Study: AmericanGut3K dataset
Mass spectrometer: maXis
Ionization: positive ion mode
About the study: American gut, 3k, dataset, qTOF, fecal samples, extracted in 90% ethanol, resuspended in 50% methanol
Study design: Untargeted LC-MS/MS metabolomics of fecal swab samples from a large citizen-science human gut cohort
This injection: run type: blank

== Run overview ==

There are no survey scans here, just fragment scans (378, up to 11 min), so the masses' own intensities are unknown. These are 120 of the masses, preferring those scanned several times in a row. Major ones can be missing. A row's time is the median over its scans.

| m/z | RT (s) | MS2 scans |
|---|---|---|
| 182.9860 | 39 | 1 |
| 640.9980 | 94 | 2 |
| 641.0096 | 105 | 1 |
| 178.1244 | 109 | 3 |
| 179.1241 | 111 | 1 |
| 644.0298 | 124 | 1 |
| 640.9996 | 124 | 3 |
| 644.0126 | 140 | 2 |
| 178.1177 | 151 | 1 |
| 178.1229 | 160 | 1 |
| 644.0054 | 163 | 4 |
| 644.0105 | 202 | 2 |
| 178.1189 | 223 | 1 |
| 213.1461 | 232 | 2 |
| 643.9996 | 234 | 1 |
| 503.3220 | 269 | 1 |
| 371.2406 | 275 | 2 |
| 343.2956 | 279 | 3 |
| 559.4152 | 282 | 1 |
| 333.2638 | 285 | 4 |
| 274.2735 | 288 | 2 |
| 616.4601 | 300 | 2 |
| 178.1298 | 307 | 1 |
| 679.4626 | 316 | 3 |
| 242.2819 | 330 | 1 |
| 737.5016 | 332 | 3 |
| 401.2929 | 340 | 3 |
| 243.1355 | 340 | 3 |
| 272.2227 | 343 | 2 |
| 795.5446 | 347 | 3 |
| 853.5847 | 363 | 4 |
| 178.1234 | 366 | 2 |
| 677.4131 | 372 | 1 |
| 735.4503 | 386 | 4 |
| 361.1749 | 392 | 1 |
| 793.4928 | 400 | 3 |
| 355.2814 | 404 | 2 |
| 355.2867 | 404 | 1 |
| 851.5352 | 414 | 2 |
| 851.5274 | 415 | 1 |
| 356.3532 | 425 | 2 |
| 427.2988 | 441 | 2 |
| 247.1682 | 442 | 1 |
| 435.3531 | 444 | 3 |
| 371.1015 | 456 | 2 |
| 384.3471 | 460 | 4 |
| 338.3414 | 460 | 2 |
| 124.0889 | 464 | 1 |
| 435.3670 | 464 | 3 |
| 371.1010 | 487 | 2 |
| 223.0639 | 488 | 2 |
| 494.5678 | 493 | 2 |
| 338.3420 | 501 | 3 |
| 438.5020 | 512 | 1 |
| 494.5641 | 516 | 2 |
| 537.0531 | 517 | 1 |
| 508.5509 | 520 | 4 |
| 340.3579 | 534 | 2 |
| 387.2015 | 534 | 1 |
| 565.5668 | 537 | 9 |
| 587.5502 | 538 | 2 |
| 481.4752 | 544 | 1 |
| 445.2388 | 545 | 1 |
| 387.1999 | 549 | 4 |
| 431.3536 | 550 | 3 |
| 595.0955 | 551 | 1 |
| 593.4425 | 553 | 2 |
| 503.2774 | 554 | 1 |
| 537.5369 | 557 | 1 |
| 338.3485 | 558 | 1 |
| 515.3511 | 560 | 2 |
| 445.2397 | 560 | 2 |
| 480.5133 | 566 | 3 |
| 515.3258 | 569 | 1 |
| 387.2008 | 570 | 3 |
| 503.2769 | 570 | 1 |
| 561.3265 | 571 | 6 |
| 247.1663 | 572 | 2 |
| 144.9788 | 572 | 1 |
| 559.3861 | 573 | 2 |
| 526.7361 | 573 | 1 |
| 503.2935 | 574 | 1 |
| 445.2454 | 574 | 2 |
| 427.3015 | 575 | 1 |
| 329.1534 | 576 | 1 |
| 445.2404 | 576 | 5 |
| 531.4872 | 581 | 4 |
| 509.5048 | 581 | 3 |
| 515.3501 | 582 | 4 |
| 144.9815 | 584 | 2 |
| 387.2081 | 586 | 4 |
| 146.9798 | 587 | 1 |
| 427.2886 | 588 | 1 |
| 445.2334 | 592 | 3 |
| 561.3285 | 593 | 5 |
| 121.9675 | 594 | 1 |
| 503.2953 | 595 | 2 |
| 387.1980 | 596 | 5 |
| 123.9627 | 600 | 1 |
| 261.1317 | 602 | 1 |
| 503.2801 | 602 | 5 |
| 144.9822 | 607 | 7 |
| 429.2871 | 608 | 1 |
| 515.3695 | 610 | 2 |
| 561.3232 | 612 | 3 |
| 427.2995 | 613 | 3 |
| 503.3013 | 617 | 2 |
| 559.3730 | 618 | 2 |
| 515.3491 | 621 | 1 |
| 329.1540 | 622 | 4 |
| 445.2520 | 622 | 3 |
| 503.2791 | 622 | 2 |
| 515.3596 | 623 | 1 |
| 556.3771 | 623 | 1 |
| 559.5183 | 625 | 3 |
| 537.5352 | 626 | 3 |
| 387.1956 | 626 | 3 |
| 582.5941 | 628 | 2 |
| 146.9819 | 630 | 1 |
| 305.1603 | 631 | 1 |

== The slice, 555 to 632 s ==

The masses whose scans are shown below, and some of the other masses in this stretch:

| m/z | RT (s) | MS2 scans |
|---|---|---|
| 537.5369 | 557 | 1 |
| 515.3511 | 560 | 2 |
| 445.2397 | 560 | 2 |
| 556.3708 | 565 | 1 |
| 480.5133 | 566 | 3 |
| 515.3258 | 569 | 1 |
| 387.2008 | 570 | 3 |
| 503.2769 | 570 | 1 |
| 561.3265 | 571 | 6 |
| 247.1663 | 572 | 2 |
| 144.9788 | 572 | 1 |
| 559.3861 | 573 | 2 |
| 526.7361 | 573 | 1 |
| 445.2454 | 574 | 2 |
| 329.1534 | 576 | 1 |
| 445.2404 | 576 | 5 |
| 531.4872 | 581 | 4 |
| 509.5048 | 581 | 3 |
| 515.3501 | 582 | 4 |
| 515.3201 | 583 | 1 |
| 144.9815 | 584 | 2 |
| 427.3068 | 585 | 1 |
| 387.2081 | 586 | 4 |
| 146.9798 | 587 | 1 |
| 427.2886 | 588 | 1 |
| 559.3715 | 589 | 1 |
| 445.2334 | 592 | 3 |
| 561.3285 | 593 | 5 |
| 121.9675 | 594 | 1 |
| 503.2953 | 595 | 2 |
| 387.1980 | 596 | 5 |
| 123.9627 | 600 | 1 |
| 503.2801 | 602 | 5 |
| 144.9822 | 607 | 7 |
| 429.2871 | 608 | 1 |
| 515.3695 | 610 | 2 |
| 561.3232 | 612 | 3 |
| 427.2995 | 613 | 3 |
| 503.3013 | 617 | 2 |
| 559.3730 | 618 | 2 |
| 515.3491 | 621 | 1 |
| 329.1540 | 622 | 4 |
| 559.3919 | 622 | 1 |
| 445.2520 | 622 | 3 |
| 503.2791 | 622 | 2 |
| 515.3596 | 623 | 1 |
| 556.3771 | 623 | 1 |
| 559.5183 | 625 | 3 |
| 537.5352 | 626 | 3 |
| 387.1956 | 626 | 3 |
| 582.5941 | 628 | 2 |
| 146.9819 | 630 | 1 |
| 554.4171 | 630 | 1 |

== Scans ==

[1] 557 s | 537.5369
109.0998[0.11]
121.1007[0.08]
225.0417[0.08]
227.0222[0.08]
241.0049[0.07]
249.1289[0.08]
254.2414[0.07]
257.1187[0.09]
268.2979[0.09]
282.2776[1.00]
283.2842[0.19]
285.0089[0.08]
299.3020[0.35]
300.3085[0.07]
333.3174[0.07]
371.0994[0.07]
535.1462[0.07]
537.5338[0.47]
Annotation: Ion formula probably C34H69N2O2+. Confidence 0.58.
Peak formulas, by exact mass: m/z 121.1007 C9H13+; m/z 268.2979 C18H38N+; m/z 282.2776 C18H36NO+; m/z 537.5338 C34H69N2O2+ precursor
Structure candidates for C34H68N2O2 [M+H]+, most likely first: 0.20 N-[2-(hexadecanoylamino)ethyl]hexadecanamide, CCCCCCCCCCCCCCCC(=O)NCCNC(=O)CCCCCCCCCCCCCCC; 0.03 2-hexyl-N-[2-(2-hexyldecanoylamino)ethyl]decanamide, CCCCCCCCC(CCCCCC)C(=O)NCCNC(=O)C(CCCCCC)CCCCCCCC; 0.77 something else

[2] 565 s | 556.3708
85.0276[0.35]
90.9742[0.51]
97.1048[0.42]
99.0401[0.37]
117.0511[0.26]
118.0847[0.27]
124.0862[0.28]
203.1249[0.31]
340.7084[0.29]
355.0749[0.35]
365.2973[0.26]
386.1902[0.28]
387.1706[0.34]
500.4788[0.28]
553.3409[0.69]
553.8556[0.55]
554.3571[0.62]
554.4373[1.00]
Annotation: Small ions: 124.0862 C6H10N3+, 85.0276 C4H5O2+.

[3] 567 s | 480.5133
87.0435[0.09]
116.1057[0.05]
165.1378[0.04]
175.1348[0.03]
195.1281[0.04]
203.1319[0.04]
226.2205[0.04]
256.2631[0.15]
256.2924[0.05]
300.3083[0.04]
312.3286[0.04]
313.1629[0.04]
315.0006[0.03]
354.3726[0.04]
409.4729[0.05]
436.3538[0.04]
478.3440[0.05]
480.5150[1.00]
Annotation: Ion formula probably C32H66NO+.

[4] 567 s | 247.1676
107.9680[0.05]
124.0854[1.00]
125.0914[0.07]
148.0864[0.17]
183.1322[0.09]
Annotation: Ion formula probably C12H19N6+. This scan alone may not settle the call. Much of the strong signal is not assigned to this ion.

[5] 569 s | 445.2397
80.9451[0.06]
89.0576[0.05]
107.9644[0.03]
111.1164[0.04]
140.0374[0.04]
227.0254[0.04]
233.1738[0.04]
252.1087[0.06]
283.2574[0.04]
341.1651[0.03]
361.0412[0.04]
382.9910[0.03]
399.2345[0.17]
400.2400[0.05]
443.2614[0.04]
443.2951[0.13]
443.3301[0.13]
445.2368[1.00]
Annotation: Losses from the precursor: CH2O2 to 399.2345. Small ions: 111.1164 C8H15+.

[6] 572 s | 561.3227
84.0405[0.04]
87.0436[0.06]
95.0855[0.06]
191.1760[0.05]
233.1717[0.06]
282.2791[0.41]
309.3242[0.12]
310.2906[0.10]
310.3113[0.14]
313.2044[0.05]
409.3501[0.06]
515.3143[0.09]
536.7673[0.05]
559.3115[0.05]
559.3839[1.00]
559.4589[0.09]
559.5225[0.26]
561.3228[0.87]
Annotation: Small ions: 95.0855 C7H11+, 87.0436 C4H7O2+.

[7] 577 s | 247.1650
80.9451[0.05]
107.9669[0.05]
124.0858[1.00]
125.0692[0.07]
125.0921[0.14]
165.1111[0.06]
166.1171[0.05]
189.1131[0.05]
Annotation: Ion formula probably C12H19N6+. This scan alone may not settle the call. Confidence 0.82.
Peak formulas, by exact mass: m/z 124.0858 C6H10N3+ (loss of C6H9N3); m/z 189.1131 C10H13N4+ (loss of C2H6N2)

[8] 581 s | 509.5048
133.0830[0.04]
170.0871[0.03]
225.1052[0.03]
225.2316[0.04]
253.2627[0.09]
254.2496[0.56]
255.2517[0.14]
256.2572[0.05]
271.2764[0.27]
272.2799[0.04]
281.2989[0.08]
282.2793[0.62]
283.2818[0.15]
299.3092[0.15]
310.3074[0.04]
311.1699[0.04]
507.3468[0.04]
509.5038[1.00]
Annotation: Ion formula probably C32H65N2O2+. This scan alone may not settle the call.

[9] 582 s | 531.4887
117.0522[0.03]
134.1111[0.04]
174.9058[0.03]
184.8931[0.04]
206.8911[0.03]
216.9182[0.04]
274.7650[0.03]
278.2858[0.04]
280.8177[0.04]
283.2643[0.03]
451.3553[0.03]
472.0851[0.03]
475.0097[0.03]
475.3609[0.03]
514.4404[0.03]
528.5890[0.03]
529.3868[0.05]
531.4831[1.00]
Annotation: Ion formula probably C32H64N2NaO2+. Another ion of the same compound would help confirm this.

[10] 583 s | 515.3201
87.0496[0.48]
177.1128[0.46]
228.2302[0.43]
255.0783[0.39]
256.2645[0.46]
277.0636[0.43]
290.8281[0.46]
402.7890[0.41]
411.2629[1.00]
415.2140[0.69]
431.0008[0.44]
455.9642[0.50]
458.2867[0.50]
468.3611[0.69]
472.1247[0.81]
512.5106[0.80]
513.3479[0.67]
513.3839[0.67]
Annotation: Ion formula probably C27H47O9+. This scan alone may not settle the call.

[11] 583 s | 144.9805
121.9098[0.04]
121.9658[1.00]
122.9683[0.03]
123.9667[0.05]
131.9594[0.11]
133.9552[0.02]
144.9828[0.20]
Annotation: Reads as inorganic or metal-containing ion. Confidence 0.80.

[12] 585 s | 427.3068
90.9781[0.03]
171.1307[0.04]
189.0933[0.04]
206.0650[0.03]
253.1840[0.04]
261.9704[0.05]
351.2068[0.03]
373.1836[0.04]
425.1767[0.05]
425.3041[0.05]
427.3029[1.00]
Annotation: Ion formula probably C25H39N4O2+. This scan alone may not settle the call.

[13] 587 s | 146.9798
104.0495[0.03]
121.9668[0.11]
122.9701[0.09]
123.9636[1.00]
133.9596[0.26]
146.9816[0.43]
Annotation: Reads as inorganic or metal-containing ion. Confidence 0.80.

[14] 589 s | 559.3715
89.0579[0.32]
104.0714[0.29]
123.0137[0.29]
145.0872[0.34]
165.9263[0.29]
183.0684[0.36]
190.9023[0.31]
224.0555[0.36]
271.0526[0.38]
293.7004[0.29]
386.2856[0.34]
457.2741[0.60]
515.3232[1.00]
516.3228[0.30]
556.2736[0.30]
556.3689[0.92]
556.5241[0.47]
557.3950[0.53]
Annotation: Small ions: 104.0714 C4H10NO2+.

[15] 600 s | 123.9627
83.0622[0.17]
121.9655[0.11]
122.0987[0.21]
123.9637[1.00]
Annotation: Reads as inorganic or metal-containing ion. This scan alone may not settle the call. Confidence 0.64.

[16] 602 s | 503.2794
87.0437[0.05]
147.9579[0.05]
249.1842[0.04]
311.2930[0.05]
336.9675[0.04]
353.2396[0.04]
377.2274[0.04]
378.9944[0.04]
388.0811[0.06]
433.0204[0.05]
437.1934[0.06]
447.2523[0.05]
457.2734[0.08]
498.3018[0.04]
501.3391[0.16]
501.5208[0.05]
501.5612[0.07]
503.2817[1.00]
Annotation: Losses from the precursor: CH2O2 to 457.2734. Small ions: 87.0437 C4H7O2+.

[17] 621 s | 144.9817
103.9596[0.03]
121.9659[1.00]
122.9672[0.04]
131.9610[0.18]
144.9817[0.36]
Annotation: Reads as inorganic or metal-containing ion. Confidence 0.80.

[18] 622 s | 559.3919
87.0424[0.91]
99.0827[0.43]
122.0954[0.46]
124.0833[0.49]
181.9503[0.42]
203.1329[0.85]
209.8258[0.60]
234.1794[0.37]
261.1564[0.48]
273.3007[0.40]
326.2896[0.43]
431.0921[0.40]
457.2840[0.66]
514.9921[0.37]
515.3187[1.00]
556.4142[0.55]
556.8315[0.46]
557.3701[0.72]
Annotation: Small ions: 122.0954 C8H12N+.

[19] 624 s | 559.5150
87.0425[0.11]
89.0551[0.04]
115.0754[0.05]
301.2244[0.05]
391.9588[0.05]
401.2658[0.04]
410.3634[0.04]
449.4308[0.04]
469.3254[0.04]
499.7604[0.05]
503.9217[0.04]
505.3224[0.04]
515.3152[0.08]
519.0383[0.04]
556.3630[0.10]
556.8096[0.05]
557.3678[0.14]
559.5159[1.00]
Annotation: Ion formula probably C34H68N2NaO2+. Another ion of the same compound would help confirm this.

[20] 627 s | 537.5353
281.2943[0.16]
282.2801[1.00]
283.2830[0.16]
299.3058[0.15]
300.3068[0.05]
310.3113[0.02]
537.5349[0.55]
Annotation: [M+H]+ of C34H68N2O2; a weak lead is N-[2-(hexadecanoylamino)ethyl]hexadecanamide, CCCCCCCCCCCCCCCC(=O)NCCNC(=O)CCCCCCCCCCCCCCC or something close to it. Confidence 0.68. Likely class: Fatty Acyls.
Peak formulas, by exact mass: m/z 281.2943 C18H37N2+; m/z 282.2801 C18H36NO+; m/z 299.3058 C18H39N2O+; m/z 537.5349 C34H69N2O2+ precursor

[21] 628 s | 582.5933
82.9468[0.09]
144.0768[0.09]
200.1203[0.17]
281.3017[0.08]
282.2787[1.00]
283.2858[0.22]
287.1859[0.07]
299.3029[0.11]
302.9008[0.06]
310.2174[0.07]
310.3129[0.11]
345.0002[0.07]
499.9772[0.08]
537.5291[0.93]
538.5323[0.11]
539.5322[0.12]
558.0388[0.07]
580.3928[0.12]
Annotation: Ion formula probably C36H76N3O2+. This scan alone may not settle the call.

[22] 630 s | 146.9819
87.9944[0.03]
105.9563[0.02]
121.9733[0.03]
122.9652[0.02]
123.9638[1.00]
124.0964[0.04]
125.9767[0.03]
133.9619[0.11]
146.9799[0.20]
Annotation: Reads as inorganic or metal-containing ion. Confidence 0.80.

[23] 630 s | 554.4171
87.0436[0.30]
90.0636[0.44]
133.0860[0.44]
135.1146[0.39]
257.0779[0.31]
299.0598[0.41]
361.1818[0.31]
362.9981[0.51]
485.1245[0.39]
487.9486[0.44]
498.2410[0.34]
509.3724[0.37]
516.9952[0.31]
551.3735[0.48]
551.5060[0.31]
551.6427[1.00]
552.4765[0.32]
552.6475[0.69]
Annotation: Small ions: 133.0860 C6H13O3+, 87.0436 C4H7O2+. Possible markers: 133.0860 (polyethylene glycol unit).

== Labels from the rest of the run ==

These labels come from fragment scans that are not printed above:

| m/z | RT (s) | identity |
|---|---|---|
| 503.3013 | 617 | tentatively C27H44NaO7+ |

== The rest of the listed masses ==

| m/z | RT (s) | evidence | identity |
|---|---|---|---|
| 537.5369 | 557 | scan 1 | tentatively C34H69N2O2+ |
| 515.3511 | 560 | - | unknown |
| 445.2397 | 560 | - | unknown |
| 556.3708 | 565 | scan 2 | unknown |
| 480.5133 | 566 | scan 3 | tentatively C32H66NO+ |
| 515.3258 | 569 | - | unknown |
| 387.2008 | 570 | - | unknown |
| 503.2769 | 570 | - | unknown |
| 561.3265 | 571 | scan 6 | unknown |
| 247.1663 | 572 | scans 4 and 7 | tentatively C12H19N6+ (the spectrum may be mixed) |
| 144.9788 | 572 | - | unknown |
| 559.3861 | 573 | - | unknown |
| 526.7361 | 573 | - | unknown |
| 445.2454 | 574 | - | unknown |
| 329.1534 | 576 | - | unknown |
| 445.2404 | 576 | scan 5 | unknown |
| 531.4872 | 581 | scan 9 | tentatively C32H64N2NaO2+ |
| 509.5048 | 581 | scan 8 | tentatively C32H65N2O2+ |
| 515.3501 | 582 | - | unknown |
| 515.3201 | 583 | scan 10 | tentatively C27H47O9+ |
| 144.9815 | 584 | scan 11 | probably an inorganic or metal-containing ion |
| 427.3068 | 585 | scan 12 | tentatively C25H39N4O2+ |
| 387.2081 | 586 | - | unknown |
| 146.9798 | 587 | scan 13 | probably an inorganic or metal-containing ion |
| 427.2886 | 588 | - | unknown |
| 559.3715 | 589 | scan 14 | unknown |
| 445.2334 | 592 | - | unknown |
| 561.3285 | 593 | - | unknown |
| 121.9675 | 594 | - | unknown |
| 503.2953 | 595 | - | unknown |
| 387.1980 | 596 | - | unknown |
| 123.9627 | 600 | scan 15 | probably an inorganic or metal-containing ion |
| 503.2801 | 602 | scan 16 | unknown |
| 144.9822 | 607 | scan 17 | probably an inorganic or metal-containing ion |
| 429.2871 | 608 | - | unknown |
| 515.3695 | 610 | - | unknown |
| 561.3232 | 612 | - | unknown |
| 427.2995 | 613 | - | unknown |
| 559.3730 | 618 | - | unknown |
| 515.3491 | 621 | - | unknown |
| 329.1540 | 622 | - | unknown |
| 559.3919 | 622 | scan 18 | unknown |
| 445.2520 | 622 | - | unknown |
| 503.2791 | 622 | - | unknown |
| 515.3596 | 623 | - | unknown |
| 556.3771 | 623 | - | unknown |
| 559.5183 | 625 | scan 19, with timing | probably [M+Na]+ of the molecule that gives 537.5352 (tentatively N-[2-(hexadecanoylamino)ethyl]hexadecanamide or an isomer), usually a lab contaminant |
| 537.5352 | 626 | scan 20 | tentatively N-[2-(hexadecanoylamino)ethyl]hexadecanamide or an isomer, C34H68N2O2 [M+H]+, usually a lab contaminant |
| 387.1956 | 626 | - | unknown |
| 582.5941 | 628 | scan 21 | tentatively C36H76N3O2+ |
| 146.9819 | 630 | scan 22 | probably an inorganic or metal-containing ion |
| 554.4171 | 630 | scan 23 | unknown |

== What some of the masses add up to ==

- At 626 s, 2 masses probably come from one molecule, tentatively N-[2-(hexadecanoylamino)ethyl]hexadecanamide or an isomer (C34H68N2O2), usually a lab contaminant: 537.5352 [M+H]+ and 559.5183 [M+Na]+.